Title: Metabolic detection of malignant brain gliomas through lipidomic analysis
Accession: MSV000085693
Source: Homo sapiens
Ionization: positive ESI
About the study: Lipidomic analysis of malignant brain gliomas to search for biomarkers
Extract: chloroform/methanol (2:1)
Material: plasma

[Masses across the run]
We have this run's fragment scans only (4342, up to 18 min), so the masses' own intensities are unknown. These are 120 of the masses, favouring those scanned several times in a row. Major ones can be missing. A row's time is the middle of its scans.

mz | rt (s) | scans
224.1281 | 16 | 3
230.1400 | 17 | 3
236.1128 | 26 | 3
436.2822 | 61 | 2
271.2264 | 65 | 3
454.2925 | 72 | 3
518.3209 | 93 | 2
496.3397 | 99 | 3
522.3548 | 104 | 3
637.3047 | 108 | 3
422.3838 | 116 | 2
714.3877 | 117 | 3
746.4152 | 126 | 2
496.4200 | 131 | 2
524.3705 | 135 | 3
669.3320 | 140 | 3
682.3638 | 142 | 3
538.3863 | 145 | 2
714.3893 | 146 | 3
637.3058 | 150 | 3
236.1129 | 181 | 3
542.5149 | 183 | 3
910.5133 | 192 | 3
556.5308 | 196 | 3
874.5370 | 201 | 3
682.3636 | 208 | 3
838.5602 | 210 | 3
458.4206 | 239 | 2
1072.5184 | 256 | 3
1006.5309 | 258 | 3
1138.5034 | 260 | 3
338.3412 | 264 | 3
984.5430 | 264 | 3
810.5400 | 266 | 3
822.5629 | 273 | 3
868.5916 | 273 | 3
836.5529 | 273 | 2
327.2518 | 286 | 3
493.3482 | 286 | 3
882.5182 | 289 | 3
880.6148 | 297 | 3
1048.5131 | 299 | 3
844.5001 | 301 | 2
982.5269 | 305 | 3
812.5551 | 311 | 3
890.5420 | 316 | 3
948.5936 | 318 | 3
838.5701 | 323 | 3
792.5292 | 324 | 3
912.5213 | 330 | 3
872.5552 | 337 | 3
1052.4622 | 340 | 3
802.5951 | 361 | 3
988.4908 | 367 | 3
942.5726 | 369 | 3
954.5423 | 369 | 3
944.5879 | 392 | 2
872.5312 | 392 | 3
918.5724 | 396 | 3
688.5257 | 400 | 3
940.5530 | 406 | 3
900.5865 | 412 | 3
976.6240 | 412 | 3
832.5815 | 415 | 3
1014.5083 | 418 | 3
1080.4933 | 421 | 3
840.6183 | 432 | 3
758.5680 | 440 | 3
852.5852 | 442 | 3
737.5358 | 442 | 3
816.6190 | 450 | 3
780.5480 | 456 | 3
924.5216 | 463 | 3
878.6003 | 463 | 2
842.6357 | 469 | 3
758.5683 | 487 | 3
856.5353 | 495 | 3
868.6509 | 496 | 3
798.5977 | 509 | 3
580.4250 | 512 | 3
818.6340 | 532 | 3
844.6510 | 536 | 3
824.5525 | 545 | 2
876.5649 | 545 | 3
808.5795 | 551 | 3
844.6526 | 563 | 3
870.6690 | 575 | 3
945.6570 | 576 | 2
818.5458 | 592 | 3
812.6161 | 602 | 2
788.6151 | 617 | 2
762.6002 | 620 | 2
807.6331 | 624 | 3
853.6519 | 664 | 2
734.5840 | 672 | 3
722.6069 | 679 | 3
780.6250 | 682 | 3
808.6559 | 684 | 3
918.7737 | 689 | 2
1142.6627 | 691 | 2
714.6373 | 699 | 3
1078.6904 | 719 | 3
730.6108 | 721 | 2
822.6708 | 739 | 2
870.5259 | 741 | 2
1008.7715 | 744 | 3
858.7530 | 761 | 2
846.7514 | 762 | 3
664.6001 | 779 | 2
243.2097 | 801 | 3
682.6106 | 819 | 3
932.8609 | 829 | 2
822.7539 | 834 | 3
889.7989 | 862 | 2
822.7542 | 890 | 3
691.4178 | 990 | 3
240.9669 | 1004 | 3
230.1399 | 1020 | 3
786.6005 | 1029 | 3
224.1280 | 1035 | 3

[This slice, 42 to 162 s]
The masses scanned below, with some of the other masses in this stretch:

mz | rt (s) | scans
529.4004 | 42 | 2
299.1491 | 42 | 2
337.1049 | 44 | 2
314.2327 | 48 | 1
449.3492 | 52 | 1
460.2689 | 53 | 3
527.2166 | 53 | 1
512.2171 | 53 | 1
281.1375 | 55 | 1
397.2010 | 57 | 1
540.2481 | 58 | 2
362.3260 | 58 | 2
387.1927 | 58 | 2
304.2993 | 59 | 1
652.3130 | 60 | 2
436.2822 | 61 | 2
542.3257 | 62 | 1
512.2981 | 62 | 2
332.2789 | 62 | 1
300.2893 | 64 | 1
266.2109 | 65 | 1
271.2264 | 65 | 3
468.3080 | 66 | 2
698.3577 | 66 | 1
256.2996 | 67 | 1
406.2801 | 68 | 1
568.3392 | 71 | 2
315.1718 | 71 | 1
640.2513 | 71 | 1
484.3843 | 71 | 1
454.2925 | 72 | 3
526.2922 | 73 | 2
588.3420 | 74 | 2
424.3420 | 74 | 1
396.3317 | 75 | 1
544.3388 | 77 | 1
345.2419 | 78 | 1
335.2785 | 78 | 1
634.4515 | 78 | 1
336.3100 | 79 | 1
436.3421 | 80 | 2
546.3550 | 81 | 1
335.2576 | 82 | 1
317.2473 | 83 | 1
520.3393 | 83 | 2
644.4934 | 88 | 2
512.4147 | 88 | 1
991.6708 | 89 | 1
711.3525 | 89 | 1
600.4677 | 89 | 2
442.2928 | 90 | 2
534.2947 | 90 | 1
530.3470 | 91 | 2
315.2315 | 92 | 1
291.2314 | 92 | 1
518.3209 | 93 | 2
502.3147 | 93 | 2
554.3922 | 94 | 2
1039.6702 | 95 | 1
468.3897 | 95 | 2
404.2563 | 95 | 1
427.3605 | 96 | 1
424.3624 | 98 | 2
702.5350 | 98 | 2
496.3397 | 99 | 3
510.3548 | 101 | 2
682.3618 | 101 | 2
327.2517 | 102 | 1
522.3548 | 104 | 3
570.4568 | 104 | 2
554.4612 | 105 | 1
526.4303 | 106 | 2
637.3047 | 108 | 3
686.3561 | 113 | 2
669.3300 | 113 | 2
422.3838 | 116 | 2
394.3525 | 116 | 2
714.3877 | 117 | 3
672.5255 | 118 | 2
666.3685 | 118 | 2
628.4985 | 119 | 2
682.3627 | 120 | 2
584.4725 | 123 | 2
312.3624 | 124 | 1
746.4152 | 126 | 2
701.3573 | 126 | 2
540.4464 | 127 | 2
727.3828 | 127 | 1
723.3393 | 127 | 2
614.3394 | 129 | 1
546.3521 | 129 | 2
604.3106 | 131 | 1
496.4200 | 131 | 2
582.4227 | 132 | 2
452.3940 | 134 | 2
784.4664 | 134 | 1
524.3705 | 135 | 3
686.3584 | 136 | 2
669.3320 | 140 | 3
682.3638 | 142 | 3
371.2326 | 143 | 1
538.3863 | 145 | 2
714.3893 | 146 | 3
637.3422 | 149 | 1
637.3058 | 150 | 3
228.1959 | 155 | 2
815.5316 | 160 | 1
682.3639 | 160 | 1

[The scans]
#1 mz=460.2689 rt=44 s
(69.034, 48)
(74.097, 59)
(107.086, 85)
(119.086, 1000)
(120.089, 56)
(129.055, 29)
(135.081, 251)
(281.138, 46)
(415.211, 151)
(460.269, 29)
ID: Precursor loses C2H7N to 415.211. Small ions: 119.086 C9H11+, 107.086 C8H11+, 74.097 C4H12N+. No confident formula. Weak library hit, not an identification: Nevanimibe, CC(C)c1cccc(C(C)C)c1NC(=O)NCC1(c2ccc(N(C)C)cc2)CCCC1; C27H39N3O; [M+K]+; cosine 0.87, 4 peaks.

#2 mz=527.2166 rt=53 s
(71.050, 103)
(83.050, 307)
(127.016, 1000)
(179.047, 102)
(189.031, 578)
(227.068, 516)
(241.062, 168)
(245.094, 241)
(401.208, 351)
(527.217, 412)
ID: C22H41O10P2+; most likely C22H40O10P2 as [M+H]+. No structure assigned.
Chance of each structure for C22H40O10P2 [M+H]+: 0.13 COP(=O)(OC)OCC(CO)(CO)COP(=O)(OC)Oc1ccc(C(C)(C)C)cc1C(C)(C)C (in silico); 0.04 COP(=O)(OC)OCC(CO)(CO)COP(=O)(OC)Oc1c(C(C)(C)C)cccc1C(C)(C)C (in silico); 0.83 other
Peak formulas, by exact mass: m/z 71.050 C4H7O+; m/z 83.050 C5H7O+; m/z 127.016 C2H8O4P+; m/z 179.047 C6H12O4P+; m/z 189.031 C7H10O4P+; m/z 227.068 C7H16O6P+; m/z 241.062 C11H14O4P+; m/z 245.094 C11H18O4P+; m/z 401.208 C20H34O6P+ (loss of C2H7O4P); m/z 527.217 C22H41O10P2+ (precursor)

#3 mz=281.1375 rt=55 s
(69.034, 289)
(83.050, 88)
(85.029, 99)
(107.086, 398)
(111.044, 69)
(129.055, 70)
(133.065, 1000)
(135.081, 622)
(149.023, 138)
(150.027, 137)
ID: Composition C15H21O5+; not identified further.
Peak formulas, by exact mass: m/z 69.034 C4H5O+; m/z 83.050 C5H7O+ (loss of C10H14O4); m/z 85.029 C4H5O2+ (loss of C11H16O3); m/z 107.086 C8H11+ (loss of C7H10O5); m/z 111.044 C6H7O2+ (loss of C9H14O3); m/z 129.055 C6H9O3+ (loss of C9H12O2); m/z 133.065 C9H9O+ (loss of C6H12O4); m/z 135.081 C9H11O+ (loss of C6H10O4); m/z 149.023 C8H5O3+ (loss of C7H16O2)

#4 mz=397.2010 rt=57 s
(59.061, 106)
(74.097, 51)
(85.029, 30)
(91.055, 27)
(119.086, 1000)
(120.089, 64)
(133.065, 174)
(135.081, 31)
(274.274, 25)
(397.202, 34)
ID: Composition C24H29O5+; not identified further.
Chance of each structure for C24H30O6 [M+H-H2O]+: 0.21 Dimethyldibenzylidene sorbitol, Cc1ccc(C2OC3COC(c4ccc(C)c(C)c4)OC3C(C(O)CO)O2)cc1C; 0.07 Cc1ccc(C)c(C2OC3COC(c4cc(C)ccc4C)OC3C(C(O)CO)O2)c1; 0.72 other
Peak formulas, by exact mass: m/z 119.086 C9H11+; m/z 133.065 C9H9O+; m/z 397.202 C24H29O5+ (precursor)

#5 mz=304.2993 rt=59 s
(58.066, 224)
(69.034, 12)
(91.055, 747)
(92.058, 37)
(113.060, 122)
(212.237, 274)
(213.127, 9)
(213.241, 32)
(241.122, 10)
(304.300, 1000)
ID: [M]+ of C21H38N: Benzododecinium, CCCCCCCCCCCC[N+](C)(C)Cc1ccccc1, or an isomer much like it. Likely class: Benzene and substituted derivatives.
Peak formulas, by exact mass: m/z 58.066 C3H8N+; m/z 91.055 C7H7+; m/z 212.237 C14H30N+ (loss of C7H8); m/z 304.300 C21H38N+ (precursor)

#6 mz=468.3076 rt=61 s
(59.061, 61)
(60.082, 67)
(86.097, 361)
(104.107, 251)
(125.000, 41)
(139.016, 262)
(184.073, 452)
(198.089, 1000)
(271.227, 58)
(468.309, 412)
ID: LPC 14:0, C22H46NO7P, [M+H]+; lysophosphatidylcholine by its class-specific fragments.
Peak formulas, by exact mass: m/z 60.082 C3H10N+; m/z 86.097 C5H12N+; m/z 104.107 C5H14NO+; m/z 125.000 C2H6O4P+; m/z 139.016 C3H8O4P+; m/z 198.089 C6H17NO4P+; m/z 271.227 C16H31O3+ (loss of C6H16NO4P); m/z 468.309 C22H47NO7P+ (precursor)

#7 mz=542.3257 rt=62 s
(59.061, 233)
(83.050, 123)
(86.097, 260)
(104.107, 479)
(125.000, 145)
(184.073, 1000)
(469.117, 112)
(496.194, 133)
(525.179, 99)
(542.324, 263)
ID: [M+H]+ of LPC 20:5, C28H48NO7P (rule-based lipid annotation).
Peak formulas, by exact mass: m/z 83.050 C5H7O+; m/z 86.097 C5H12N+; m/z 104.107 C5H14NO+; m/z 125.000 C2H6O4P+; m/z 542.324 C28H49NO7P+ (precursor)

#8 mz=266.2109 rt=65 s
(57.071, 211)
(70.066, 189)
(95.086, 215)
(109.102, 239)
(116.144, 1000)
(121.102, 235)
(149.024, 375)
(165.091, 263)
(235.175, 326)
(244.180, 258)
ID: Composition C16H28NO2+; not identified further.
Peak formulas, by exact mass: m/z 57.071 C4H9+; m/z 70.066 C4H8N+ (loss of C12H20O2); m/z 95.086 C7H11+ (loss of C9H17NO2); m/z 109.102 C8H13+ (loss of C8H15NO2); m/z 116.144 C7H18N+ (loss of C9H10O2); m/z 121.102 C9H13+ (loss of C7H15NO2); m/z 165.091 C10H13O2+ (loss of C6H15N)

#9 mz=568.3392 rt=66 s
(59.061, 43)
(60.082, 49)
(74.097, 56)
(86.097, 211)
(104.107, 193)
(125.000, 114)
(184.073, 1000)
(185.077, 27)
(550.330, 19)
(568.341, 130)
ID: lysophosphatidylcholine; LPC 22:6; C30H50NO7P; [M+H]+.
Peak formulas, by exact mass: m/z 60.082 C3H10N+; m/z 74.097 C4H12N+; m/z 86.097 C5H12N+; m/z 104.107 C5H14NO+; m/z 125.000 C2H6O4P+; m/z 568.341 C30H51NO7P+ (precursor)

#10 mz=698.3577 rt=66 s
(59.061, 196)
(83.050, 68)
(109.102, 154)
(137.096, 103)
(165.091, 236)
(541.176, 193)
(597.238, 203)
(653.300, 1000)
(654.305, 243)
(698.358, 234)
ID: Best formula C37H44FN9O4 as [M+H]+; not identified further.
Peak formulas, by exact mass: m/z 59.061 C2H7N2+; m/z 83.050 C5H7O+; m/z 109.102 C8H13+; m/z 137.096 C9H13O+; m/z 541.176 C27H22FN8O4+ (loss of C10H23N); m/z 597.238 C31H30FN8O4+ (loss of C6H15N); m/z 653.300 C35H38FN8O4+ (loss of C2H7N); m/z 698.358 C37H45FN9O4+ (precursor)

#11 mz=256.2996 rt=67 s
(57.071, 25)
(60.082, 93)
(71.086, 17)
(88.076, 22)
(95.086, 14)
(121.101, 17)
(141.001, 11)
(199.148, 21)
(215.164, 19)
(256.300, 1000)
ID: Composition C17H38N+; not identified further.
Peak formulas, by exact mass: m/z 57.071 C4H9+ (loss of C13H29N); m/z 60.082 C3H10N+ (loss of C14H28); m/z 71.086 C5H11+ (loss of C12H27N); m/z 256.300 C17H38N+ (precursor)

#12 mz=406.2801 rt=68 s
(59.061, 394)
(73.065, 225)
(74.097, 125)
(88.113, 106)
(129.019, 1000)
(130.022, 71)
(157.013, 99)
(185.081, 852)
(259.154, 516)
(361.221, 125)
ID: C20H40NO7+; most likely C20H36O7 as [M+NH4]+. No structure assigned.
Chance of each structure for C20H36O7 [M+NH4]+: 0.22 CCCCCCOC(=O)C(O)(CC(=O)OCCCC)CC(=O)OCCCC; 0.13 CCCCCCOC(=O)CC(O)(CC(=O)OCCCC)C(=O)OCCCC (in silico); 0.65 other
Peak formulas, by exact mass: m/z 73.065 C4H9O+; m/z 129.019 C5H5O4+; m/z 157.013 C6H5O5+; m/z 185.081 C9H13O4+; m/z 259.154 C13H23O5+ (loss of C7H17NO2); m/z 361.221 C18H33O7+ (loss of C2H7N)

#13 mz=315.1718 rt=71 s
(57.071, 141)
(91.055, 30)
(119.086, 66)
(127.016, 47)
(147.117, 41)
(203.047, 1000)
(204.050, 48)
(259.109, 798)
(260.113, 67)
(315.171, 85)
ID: C16H28O4P+; most likely C16H27O4P as [M+H]+. No structure assigned. Likely class: Organic phosphoric acids and derivatives.
Chance of each structure for C16H27O4P [M+H]+: 0.19 COP(=O)(OC)Oc1ccc(C(C)(C)C)cc1C(C)(C)C (in silico); 0.81 other
Peak formulas, by exact mass: m/z 57.071 C4H9+; m/z 119.086 C9H11+ (loss of C7H17O4P); m/z 127.016 C2H8O4P+ (loss of C14H20); m/z 147.117 C11H15+ (loss of C5H13O4P); m/z 203.047 C8H12O4P+ (loss of C8H16); m/z 259.109 C12H20O4P+ (loss of C4H8); m/z 315.171 C16H28O4P+ (precursor)

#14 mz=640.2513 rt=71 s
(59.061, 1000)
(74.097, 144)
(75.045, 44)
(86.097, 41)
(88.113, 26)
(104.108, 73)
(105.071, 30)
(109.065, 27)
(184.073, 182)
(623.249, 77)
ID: Small ions: 104.108 C5H14NO+, 74.097 C4H12N+, 59.061 C2H7N2+. No confident formula. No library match.

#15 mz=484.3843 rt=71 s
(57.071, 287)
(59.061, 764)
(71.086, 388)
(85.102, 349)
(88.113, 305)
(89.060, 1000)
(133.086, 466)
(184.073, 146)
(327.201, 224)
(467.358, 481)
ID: Composition C24H54NO8+; not identified further. Likely class: Organooxygen compounds.
Peak formulas, by exact mass: m/z 57.071 C4H9+; m/z 71.086 C5H11+; m/z 85.102 C6H13+; m/z 89.060 C4H9O2+; m/z 133.086 C6H13O3+; m/z 327.201 C14H31O8+ (loss of C10H23N); m/z 467.358 C24H51O8+ (loss of NH3)

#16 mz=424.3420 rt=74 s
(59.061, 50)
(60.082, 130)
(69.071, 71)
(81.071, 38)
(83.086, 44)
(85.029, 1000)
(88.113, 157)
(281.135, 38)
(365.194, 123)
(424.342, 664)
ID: Composition C25H46NO4+; not identified further. Likely class: Fatty Acyls.
Peak formulas, by exact mass: m/z 60.082 C3H10N+; m/z 69.071 C5H9+; m/z 83.086 C6H11+; m/z 85.029 C4H5O2+; m/z 88.113 C5H14N+; m/z 424.342 C25H46NO4+ (precursor)

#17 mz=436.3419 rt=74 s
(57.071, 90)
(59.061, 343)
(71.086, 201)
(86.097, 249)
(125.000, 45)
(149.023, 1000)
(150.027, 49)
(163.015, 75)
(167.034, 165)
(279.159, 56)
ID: Composition C26H46NO4+; not identified further. Likely class: Benzene and substituted derivatives.
Peak formulas, by exact mass: m/z 57.071 C4H9+; m/z 71.086 C5H11+; m/z 149.023 C8H5O3+; m/z 167.034 C8H7O4+; m/z 279.159 C16H23O4+ (loss of C10H23N)

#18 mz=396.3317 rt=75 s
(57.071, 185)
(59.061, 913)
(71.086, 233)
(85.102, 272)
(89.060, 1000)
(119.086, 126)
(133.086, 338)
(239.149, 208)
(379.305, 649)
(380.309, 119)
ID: C20H46NO6+; most likely C20H42O6 as [M+NH4]+. No structure assigned. Likely class: Organooxygen compounds.
Chance of each structure for C20H42O6 [M+NH4]+: 0.52 2-[2-[2-[2-(2-decoxyethoxy)ethoxy]ethoxy]ethoxy]ethanol, CCCCCCCCCCOCCOCCOCCOCCOCCO; 0.06 CCCCC(C)CCCCOCCOCCOCCOCCOCCO; 0.05 CCCCCCC(C)CCOCCOCCOCCOCCOCCO; 0.04 CC(C)CCCCCCCOCCOCCOCCOCCOCCO; 0.04 CCCCCC(C)CCCOCCOCCOCCOCCOCCO; 0.29 other
Peak formulas, by exact mass: m/z 57.071 C4H9+; m/z 71.086 C5H11+; m/z 85.102 C6H13+; m/z 89.060 C4H9O2+; m/z 119.086 C9H11+; m/z 133.086 C6H13O3+; m/z 239.149 C10H23O6+ (loss of C10H23N); m/z 379.305 C20H43O6+ (loss of NH3)

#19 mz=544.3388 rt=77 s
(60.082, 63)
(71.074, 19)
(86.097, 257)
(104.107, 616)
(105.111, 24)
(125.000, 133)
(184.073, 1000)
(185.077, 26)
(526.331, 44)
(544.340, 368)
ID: [M+H]+ of LPC 20:4, C28H50NO7P (rule-based lipid annotation).
Peak formulas, by exact mass: m/z 60.082 C3H10N+; m/z 86.097 C5H12N+; m/z 104.107 C5H14NO+; m/z 125.000 C2H6O4P+; m/z 526.331 C28H49NO6P+ (loss of H2O); m/z 544.340 C28H51NO7P+ (precursor)

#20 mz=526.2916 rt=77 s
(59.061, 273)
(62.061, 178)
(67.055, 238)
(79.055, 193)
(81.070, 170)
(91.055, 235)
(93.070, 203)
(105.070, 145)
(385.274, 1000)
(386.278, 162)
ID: lysophosphatidylethanolamine; LPE 22:6; C27H44NO7P; [M+H]+.
Peak formulas, by exact mass: m/z 62.061 C2H8NO+; m/z 67.055 C5H7+; m/z 79.055 C6H7+; m/z 81.070 C6H9+; m/z 91.055 C7H7+; m/z 93.070 C7H9+; m/z 105.070 C8H9+

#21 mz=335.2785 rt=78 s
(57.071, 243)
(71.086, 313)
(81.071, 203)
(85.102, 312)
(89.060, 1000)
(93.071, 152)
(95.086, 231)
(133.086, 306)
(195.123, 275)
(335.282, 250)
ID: C18H39O5+; most likely C18H38O5 as [M+H]+. No structure assigned.
Chance of each structure for C18H38O5 [M+H]+: 0.49 2-[2-[2-(2-decoxyethoxy)ethoxy]ethoxy]ethanol, CCCCCCCCCCOCCOCCOCCOCCO; 0.51 other
Peak formulas, by exact mass: m/z 57.071 C4H9+; m/z 71.086 C5H11+; m/z 81.071 C6H9+; m/z 85.102 C6H13+; m/z 93.071 C7H9+; m/z 95.086 C7H11+; m/z 195.123 C8H19O5+ (loss of C10H20); m/z 335.282 C18H39O5+ (precursor)

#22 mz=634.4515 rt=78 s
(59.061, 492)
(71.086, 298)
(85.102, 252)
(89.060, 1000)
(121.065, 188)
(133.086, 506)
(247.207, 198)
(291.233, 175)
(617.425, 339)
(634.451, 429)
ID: [M+NH4]+ of C33H60O10: Nonoxynol-9, CCCCCCCCCc1ccc(OCCOCCOCCOCCOCCOCCOCCOCCOCCO)cc1, or an isomer much like it. Likely class: Phenol ethers.
Chance of each structure for C33H60O10 [M+NH4]+: 0.43 Nonoxynol-9, CCCCCCCCCc1ccc(OCCOCCOCCOCCOCCOCCOCCOCCOCCO)cc1; 0.10 CCC(C)CC(C)(CC)c1ccc(OCCOCCOCCOCCOCCOCCOCCOCCOCCO)cc1; 0.10 CCC(C)CCC(CC)c1ccc(OCCOCCOCCOCCOCCOCCOCCOCCOCCO)cc1; 0.07 CCCCCCC(C)(C)c1ccc(OCCOCCOCCOCCOCCOCCOCCOCCOCCO)cc1; 0.03 CCCCCC(C)(CC)c1ccc(OCCOCCOCCOCCOCCOCCOCCOCCOCCO)cc1; 0.27 other
Peak formulas, by exact mass: m/z 71.086 C5H11+; m/z 85.102 C6H13+; m/z 89.060 C4H9O2+; m/z 121.065 C8H9O+; m/z 133.086 C6H13O3+; m/z 247.207 C17H27O+; m/z 291.233 C19H31O2+; m/z 617.425 C33H61O10+ (loss of NH3); m/z 634.451 C33H64NO10+ (precursor)

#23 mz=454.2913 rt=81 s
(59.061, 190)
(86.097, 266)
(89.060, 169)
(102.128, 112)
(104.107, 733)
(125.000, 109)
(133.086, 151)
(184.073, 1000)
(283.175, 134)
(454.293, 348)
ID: [M+H]+ of LPC 13:0, C21H44NO7P (rule-based lipid annotation).
Peak formulas, by exact mass: m/z 86.097 C5H12N+; m/z 89.060 C4H9O2+; m/z 102.128 C6H16N+; m/z 104.107 C5H14NO+; m/z 125.000 C2H6O4P+; m/z 133.086 C6H13O3+; m/z 454.293 C21H45NO7P+ (precursor)

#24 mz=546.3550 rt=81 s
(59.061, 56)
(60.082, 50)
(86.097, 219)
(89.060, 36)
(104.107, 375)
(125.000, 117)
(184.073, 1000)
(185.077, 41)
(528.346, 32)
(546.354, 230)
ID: Lipid: LPC 20:3 (C28H52NO7P, [M+H]+).
Peak formulas, by exact mass: m/z 60.082 C3H10N+; m/z 86.097 C5H12N+; m/z 104.107 C5H14NO+; m/z 125.000 C2H6O4P+; m/z 546.354 C28H53NO7P+ (precursor)

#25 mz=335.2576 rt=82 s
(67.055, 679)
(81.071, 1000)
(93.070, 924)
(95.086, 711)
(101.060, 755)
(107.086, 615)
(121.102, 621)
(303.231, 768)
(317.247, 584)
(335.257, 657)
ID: Composition C21H35O3+; not identified further.
Peak formulas, by exact mass: m/z 67.055 C5H7+; m/z 81.071 C6H9+; m/z 93.070 C7H9+; m/z 95.086 C7H11+; m/z 101.060 C5H9O2+; m/z 107.086 C8H11+; m/z 121.102 C9H13+; m/z 303.231 C20H31O2+ (loss of CH4O); m/z 317.247 C21H33O2+ (loss of H2O); m/z 335.257 C21H35O3+ (precursor)

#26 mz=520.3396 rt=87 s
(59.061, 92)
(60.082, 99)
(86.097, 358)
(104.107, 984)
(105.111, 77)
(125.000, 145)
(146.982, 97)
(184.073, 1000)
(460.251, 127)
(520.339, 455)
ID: C26H51NO7P+; most likely C26H50NO7P as [M+H]+. No structure assigned. Likely class: Glycerophospholipids.
Peak formulas, by exact mass: m/z 60.082 C3H10N+; m/z 86.097 C5H12N+; m/z 104.107 C5H14NO+; m/z 125.000 C2H6O4P+; m/z 520.339 C26H51NO7P+ (precursor)

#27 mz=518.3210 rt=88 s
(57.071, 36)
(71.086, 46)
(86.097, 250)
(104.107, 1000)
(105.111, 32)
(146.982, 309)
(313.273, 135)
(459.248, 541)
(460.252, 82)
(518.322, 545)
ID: LPC 16:0, C24H50NO7P, [M+Na]+ (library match).
Peak formulas, by exact mass: m/z 57.071 C4H9+; m/z 71.086 C5H11+; m/z 86.097 C5H12N+; m/z 104.107 C5H14NO+; m/z 146.982 C2H5NaO4P+; m/z 313.273 C19H37O3+; m/z 459.248 C21H41NaO7P+ (loss of C3H9N); m/z 518.322 C24H50NNaO7P+ (precursor)

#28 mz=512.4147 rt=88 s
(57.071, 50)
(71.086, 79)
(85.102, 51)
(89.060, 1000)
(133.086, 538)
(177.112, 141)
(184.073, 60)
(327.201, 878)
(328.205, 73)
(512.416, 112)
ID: C26H58NO8+; most likely C26H54O8 as [M+NH4]+. No structure assigned. Likely class: Organooxygen compounds.
Peak formulas, by exact mass: m/z 57.071 C4H9+; m/z 71.086 C5H11+; m/z 85.102 C6H13+; m/z 89.060 C4H9O2+; m/z 133.086 C6H13O3+; m/z 177.112 C8H17O4+; m/z 327.201 C14H31O8+ (loss of C12H27N); m/z 512.416 C26H58NO8+ (precursor)

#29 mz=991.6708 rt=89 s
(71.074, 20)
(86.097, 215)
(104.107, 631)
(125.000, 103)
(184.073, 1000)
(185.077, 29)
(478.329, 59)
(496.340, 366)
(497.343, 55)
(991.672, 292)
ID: Appears at about the same time as scan 27, and together they fit one molecule, C24H50NO7P, as [M+Na]+ there and [2M+H]+ here. The ion is then C48H101N2O14P2+.
Peak formulas, by exact mass: m/z 86.097 C5H12N+; m/z 104.107 C5H14NO+; m/z 125.000 C2H6O4P+; m/z 478.329 C24H49NO6P+; m/z 496.340 C24H51NO7P+; m/z 991.672 C48H101N2O14P2+ (precursor)

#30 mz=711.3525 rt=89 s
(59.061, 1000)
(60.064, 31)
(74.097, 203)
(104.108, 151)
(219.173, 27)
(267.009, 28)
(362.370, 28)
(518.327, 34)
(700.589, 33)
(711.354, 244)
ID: Small ions: 104.108 C5H14NO+, 74.097 C4H12N+, 59.061 C2H7N2+. Possible markers: 104.108 (choline). No confident formula. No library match.

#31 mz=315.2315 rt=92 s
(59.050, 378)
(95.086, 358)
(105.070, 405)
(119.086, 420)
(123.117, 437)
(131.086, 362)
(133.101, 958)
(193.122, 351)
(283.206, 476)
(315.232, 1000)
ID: Composition C21H31O2+; not identified further.
Peak formulas, by exact mass: m/z 59.050 C3H7O+; m/z 95.086 C7H11+; m/z 105.070 C8H9+; m/z 119.086 C9H11+ (loss of C12H20O2); m/z 123.117 C9H15+ (loss of C12H16O2); m/z 131.086 C10H11+ (loss of C11H20O2); m/z 133.101 C10H13+ (loss of C11H18O2); m/z 193.122 C12H17O2+ (loss of C9H14); m/z 283.206 C20H27O+ (loss of CH4O); m/z 315.232 C21H31O2+ (precursor)

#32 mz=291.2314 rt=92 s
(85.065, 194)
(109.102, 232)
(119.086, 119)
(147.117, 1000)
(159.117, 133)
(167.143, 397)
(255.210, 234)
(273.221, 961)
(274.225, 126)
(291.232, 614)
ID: Composition C19H31O2+; not identified further.
Peak formulas, by exact mass: m/z 85.065 C5H9O+; m/z 109.102 C8H13+ (loss of C11H18O2); m/z 119.086 C9H11+ (loss of C10H20O2); m/z 147.117 C11H15+ (loss of C8H16O2); m/z 159.117 C12H15+ (loss of C7H16O2); m/z 167.143 C11H19O+ (loss of C8H12O); m/z 255.210 C19H27+ (loss of 2 H2O); m/z 273.221 C19H29O+ (loss of H2O); m/z 291.232 C19H31O2+ (precursor)

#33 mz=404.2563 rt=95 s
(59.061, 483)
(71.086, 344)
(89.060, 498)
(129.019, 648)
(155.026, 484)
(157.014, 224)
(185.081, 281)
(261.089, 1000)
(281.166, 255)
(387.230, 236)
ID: Composition C21H39ClNO4+; not identified further. This scan alone may not settle the call.
Peak formulas, by exact mass: m/z 71.086 C5H11+; m/z 129.019 C5H5O4+; m/z 155.026 C8H8ClO+; m/z 185.081 C9H13O4+; m/z 261.089 C12H18ClO4+ (loss of C9H21N); m/z 387.230 C21H36ClO4+ (loss of NH3)

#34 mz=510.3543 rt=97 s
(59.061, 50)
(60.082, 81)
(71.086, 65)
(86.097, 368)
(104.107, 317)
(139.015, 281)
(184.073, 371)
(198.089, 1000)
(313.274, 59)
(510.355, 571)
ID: Level 3: LPC 17:0 | C25H52NO7P | [M+H]+.
Peak formulas, by exact mass: m/z 60.082 C3H10N+; m/z 71.086 C5H11+; m/z 86.097 C5H12N+; m/z 104.107 C5H14NO+; m/z 139.015 C3H8O4P+; m/z 198.089 C6H17NO4P+; m/z 313.274 C19H37O3+ (loss of C6H16NO4P); m/z 510.355 C25H53NO7P+ (precursor)

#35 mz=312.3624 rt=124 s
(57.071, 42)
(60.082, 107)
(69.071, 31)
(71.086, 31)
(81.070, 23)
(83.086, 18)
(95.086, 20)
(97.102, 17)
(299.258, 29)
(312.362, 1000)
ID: Composition C21H46N+; not identified further.
Chance of each structure for C21H46N [M]+: 0.33 trimethyl(octadecyl)azanium, CCCCCCCCCCCCCCCCCC[N+](C)(C)C; 0.67 other
Peak formulas, by exact mass: m/z 57.071 C4H9+; m/z 60.082 C3H10N+; m/z 69.071 C5H9+; m/z 71.086 C5H11+; m/z 83.086 C6H11+; m/z 97.102 C7H13+; m/z 312.362 C21H46N+ (precursor)

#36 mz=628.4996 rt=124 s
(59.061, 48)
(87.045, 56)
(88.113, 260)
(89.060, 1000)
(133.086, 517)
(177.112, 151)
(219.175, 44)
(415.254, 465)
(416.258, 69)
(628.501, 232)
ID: Best ion formula, uncertain: C32H70NO10+.
Peak formulas, by exact mass: m/z 87.045 C4H7O2+; m/z 89.060 C4H9O2+; m/z 133.086 C6H13O3+; m/z 177.112 C8H17O4+; m/z 219.175 C15H23O+; m/z 415.254 C18H39O10+; m/z 628.501 C32H70NO10+ (precursor)

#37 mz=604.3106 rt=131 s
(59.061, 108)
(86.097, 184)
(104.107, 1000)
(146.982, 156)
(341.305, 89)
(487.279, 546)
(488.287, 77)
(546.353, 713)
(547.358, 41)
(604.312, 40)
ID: Small ions: 104.107 C5H14NO+, 86.097 C5H12N+, 59.061 C2H7N2+. Possible markers: 104.107 (choline), 86.097 (leucine or isoleucine immonium). No confident formula. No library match.

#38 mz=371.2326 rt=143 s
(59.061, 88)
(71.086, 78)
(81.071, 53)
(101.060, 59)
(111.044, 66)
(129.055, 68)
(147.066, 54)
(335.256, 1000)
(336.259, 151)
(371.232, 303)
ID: C19H37ClNaO3+; most likely C19H37ClO3 as [M+Na]+. No structure assigned.
Chance of each structure for C19H37ClO3 [M+Na]+: 0.11 methyl 9-chloro-10-hydroxyoctadecanoate, CCCCCCCCC(O)C(Cl)CCCCCCCC(=O)OC; 0.09 methyl 10-chloro-9-hydroxyoctadecanoate, CCCCCCCCC(Cl)C(O)CCCCCCCC(=O)OC; 0.08 (3-chloro-2-hydroxypropyl) hexadecanoate, CCCCCCCCCCCCCCCC(=O)OCC(O)CCl; 0.06 methyl 11-chloro-12-hydroxyoctadecanoate, CCCCCCC(O)C(Cl)CCCCCCCCCC(=O)OC; 0.05 methyl 12-chloro-11-hydroxyoctadecanoate, CCCCCCC(Cl)C(O)CCCCCCCCCC(=O)OC; 0.61 other
Peak formulas, by exact mass: m/z 71.086 C5H11+; m/z 81.071 C6H9+; m/z 101.060 C5H9O2+; m/z 335.256 C19H36NaO3+ (loss of HCl); m/z 371.232 C19H37ClNaO3+ (precursor)

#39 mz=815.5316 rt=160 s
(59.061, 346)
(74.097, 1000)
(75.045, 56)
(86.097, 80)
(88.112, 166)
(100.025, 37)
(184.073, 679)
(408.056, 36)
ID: Small ions: 88.112 C5H14N+, 86.097 C5H12N+, 75.045 C3H7O2+, 74.097 C4H12N+, 59.061 C2H7N2+. No confident formula. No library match.

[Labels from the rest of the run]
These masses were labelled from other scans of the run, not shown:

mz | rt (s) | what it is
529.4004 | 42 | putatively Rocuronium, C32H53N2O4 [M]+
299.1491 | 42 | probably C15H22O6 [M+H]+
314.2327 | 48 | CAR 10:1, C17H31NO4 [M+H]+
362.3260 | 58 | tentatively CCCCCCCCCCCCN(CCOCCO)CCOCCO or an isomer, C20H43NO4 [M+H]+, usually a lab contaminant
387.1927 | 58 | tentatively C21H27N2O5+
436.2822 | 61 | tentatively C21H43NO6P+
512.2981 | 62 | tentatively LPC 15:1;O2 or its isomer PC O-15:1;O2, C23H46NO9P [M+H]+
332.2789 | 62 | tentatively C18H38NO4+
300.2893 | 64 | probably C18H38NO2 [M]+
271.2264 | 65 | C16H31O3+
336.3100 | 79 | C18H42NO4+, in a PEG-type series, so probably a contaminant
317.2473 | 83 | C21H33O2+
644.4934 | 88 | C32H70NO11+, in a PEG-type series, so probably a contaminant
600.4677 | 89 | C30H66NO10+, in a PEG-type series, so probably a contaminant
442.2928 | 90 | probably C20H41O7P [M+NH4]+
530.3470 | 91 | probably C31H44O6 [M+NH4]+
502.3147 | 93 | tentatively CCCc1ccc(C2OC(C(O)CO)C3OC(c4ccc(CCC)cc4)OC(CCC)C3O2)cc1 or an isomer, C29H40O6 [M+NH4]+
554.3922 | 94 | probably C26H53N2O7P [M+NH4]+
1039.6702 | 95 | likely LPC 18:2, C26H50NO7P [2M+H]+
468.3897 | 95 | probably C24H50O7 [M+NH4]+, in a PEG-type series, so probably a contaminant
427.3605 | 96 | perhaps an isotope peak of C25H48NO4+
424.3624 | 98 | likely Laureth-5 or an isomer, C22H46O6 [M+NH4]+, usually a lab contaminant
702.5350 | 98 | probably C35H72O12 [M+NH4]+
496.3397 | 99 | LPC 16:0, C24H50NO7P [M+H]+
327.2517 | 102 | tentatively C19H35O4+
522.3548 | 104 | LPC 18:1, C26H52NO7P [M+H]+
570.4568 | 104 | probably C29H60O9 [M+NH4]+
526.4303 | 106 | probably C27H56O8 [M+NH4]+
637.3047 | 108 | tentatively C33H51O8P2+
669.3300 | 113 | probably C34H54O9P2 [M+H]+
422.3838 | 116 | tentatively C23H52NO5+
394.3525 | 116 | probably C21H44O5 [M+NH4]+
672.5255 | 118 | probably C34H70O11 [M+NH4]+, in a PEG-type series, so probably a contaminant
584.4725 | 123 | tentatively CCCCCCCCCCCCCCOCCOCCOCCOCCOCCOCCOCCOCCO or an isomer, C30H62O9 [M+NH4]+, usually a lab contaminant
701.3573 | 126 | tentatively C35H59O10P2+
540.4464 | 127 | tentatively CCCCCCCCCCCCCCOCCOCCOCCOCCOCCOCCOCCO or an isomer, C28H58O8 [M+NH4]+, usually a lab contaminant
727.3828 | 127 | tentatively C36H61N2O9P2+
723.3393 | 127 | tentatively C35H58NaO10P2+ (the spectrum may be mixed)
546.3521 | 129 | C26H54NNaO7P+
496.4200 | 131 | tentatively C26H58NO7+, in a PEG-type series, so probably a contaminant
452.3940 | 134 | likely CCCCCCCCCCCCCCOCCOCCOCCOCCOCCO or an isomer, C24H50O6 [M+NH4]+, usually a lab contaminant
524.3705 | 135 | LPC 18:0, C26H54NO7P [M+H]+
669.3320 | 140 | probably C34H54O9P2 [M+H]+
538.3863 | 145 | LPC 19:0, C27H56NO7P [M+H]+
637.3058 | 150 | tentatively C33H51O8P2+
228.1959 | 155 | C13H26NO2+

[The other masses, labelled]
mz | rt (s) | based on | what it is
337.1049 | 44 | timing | probably [M+K]+ of the molecule that gives 299.1491 (C15H22O6)
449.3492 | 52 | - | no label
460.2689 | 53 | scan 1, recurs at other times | no label (perhaps background, or a peak's tail)
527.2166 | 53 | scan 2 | probably C22H40O10P2 [M+H]+
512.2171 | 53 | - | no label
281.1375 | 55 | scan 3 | C15H21O5+
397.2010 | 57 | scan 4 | C24H29O5+
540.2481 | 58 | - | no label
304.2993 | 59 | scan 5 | Benzododecinium or an isomer, C21H38N [M]+, usually a lab contaminant
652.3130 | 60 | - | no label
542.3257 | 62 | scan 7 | LPC 20:5, C28H48NO7P [M+H]+
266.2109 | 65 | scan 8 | C16H28NO2+
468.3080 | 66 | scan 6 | LPC 14:0, C22H46NO7P [M+H]+
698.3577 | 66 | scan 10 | probably C37H44FN9O4 [M+H]+
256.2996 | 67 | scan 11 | C17H38N+
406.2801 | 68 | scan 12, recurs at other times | probably C20H36O7 [M+NH4]+ (perhaps background, or a peak's tail)
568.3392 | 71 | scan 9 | LPC 22:6, C30H50NO7P [M+H]+
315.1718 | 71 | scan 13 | probably C16H27O4P [M+H]+
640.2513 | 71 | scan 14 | no label
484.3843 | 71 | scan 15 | C24H54NO8+
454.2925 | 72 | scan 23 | LPC 13:0, C21H44NO7P [M+H]+
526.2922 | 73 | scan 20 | LPE 22:6, C27H44NO7P [M+H]+
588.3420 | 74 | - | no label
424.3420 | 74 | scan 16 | C25H46NO4+
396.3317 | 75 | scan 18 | probably C20H42O6 [M+NH4]+
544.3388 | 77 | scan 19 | LPC 20:4, C28H50NO7P [M+H]+
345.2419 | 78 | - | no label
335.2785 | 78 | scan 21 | probably C18H38O5 [M+H]+
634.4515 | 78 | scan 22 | Nonoxynol-9 or an isomer, C33H60O10 [M+NH4]+, usually a lab contaminant
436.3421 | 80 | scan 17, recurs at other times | C26H46NO4+ (perhaps background, or a peak's tail)
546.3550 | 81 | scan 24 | LPC 20:3, C28H52NO7P [M+H]+
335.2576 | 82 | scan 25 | C21H35O3+
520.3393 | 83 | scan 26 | probably C26H50NO7P [M+H]+
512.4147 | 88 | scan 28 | probably C26H54O8 [M+NH4]+, in a PEG-type series, so probably a contaminant
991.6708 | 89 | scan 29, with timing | probably [2M+H]+ of the molecule that gives 518.3209 (putatively LPC 16:0)
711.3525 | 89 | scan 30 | no label
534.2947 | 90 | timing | probably [M+K]+ of the molecule that gives 518.3209 (putatively LPC 16:0)
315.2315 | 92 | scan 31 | C21H31O2+
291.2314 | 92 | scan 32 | C19H31O2+
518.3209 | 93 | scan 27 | putatively LPC 16:0, C24H50NO7P [M+Na]+
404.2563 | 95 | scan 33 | probably C21H39ClNO4+
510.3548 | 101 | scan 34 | LPC 17:0, C25H52NO7P [M+H]+
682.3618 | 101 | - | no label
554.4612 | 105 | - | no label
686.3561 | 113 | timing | probably [M+NH4]+ of the molecule that gives 669.3300 (C34H54O9P2)
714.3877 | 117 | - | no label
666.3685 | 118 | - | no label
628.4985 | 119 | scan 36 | tentatively C32H70NO10+, in a PEG-type series, so probably a contaminant
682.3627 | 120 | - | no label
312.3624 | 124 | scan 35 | C21H46N+
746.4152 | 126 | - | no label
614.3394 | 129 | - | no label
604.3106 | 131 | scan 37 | no label
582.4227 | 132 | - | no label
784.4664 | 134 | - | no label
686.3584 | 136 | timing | probably [M+NH4]+ of the molecule that gives 669.3320 (C34H54O9P2)
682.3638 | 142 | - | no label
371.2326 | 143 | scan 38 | probably C19H37ClO3 [M+Na]+
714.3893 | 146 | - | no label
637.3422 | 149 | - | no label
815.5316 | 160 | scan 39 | no label
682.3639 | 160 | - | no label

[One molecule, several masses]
- At 42 s, 2 masses probably come from one molecule, C15H22O6: 299.1491 [M+H]+ and 337.1049 [M+K]+.
- At 93 s, 3 masses probably come from one molecule, putatively LPC 16:0 (C24H50NO7P): 518.3209 [M+Na]+, 534.2947 [M+K]+ and 991.6708 [2M+H]+.
- At 113 s, 2 masses probably come from one molecule, C34H54O9P2: 669.3300 [M+H]+ and 686.3561 [M+NH4]+.
- At 140 s, 2 masses probably come from one molecule, C34H54O9P2: 669.3320 [M+H]+ and 686.3584 [M+NH4]+.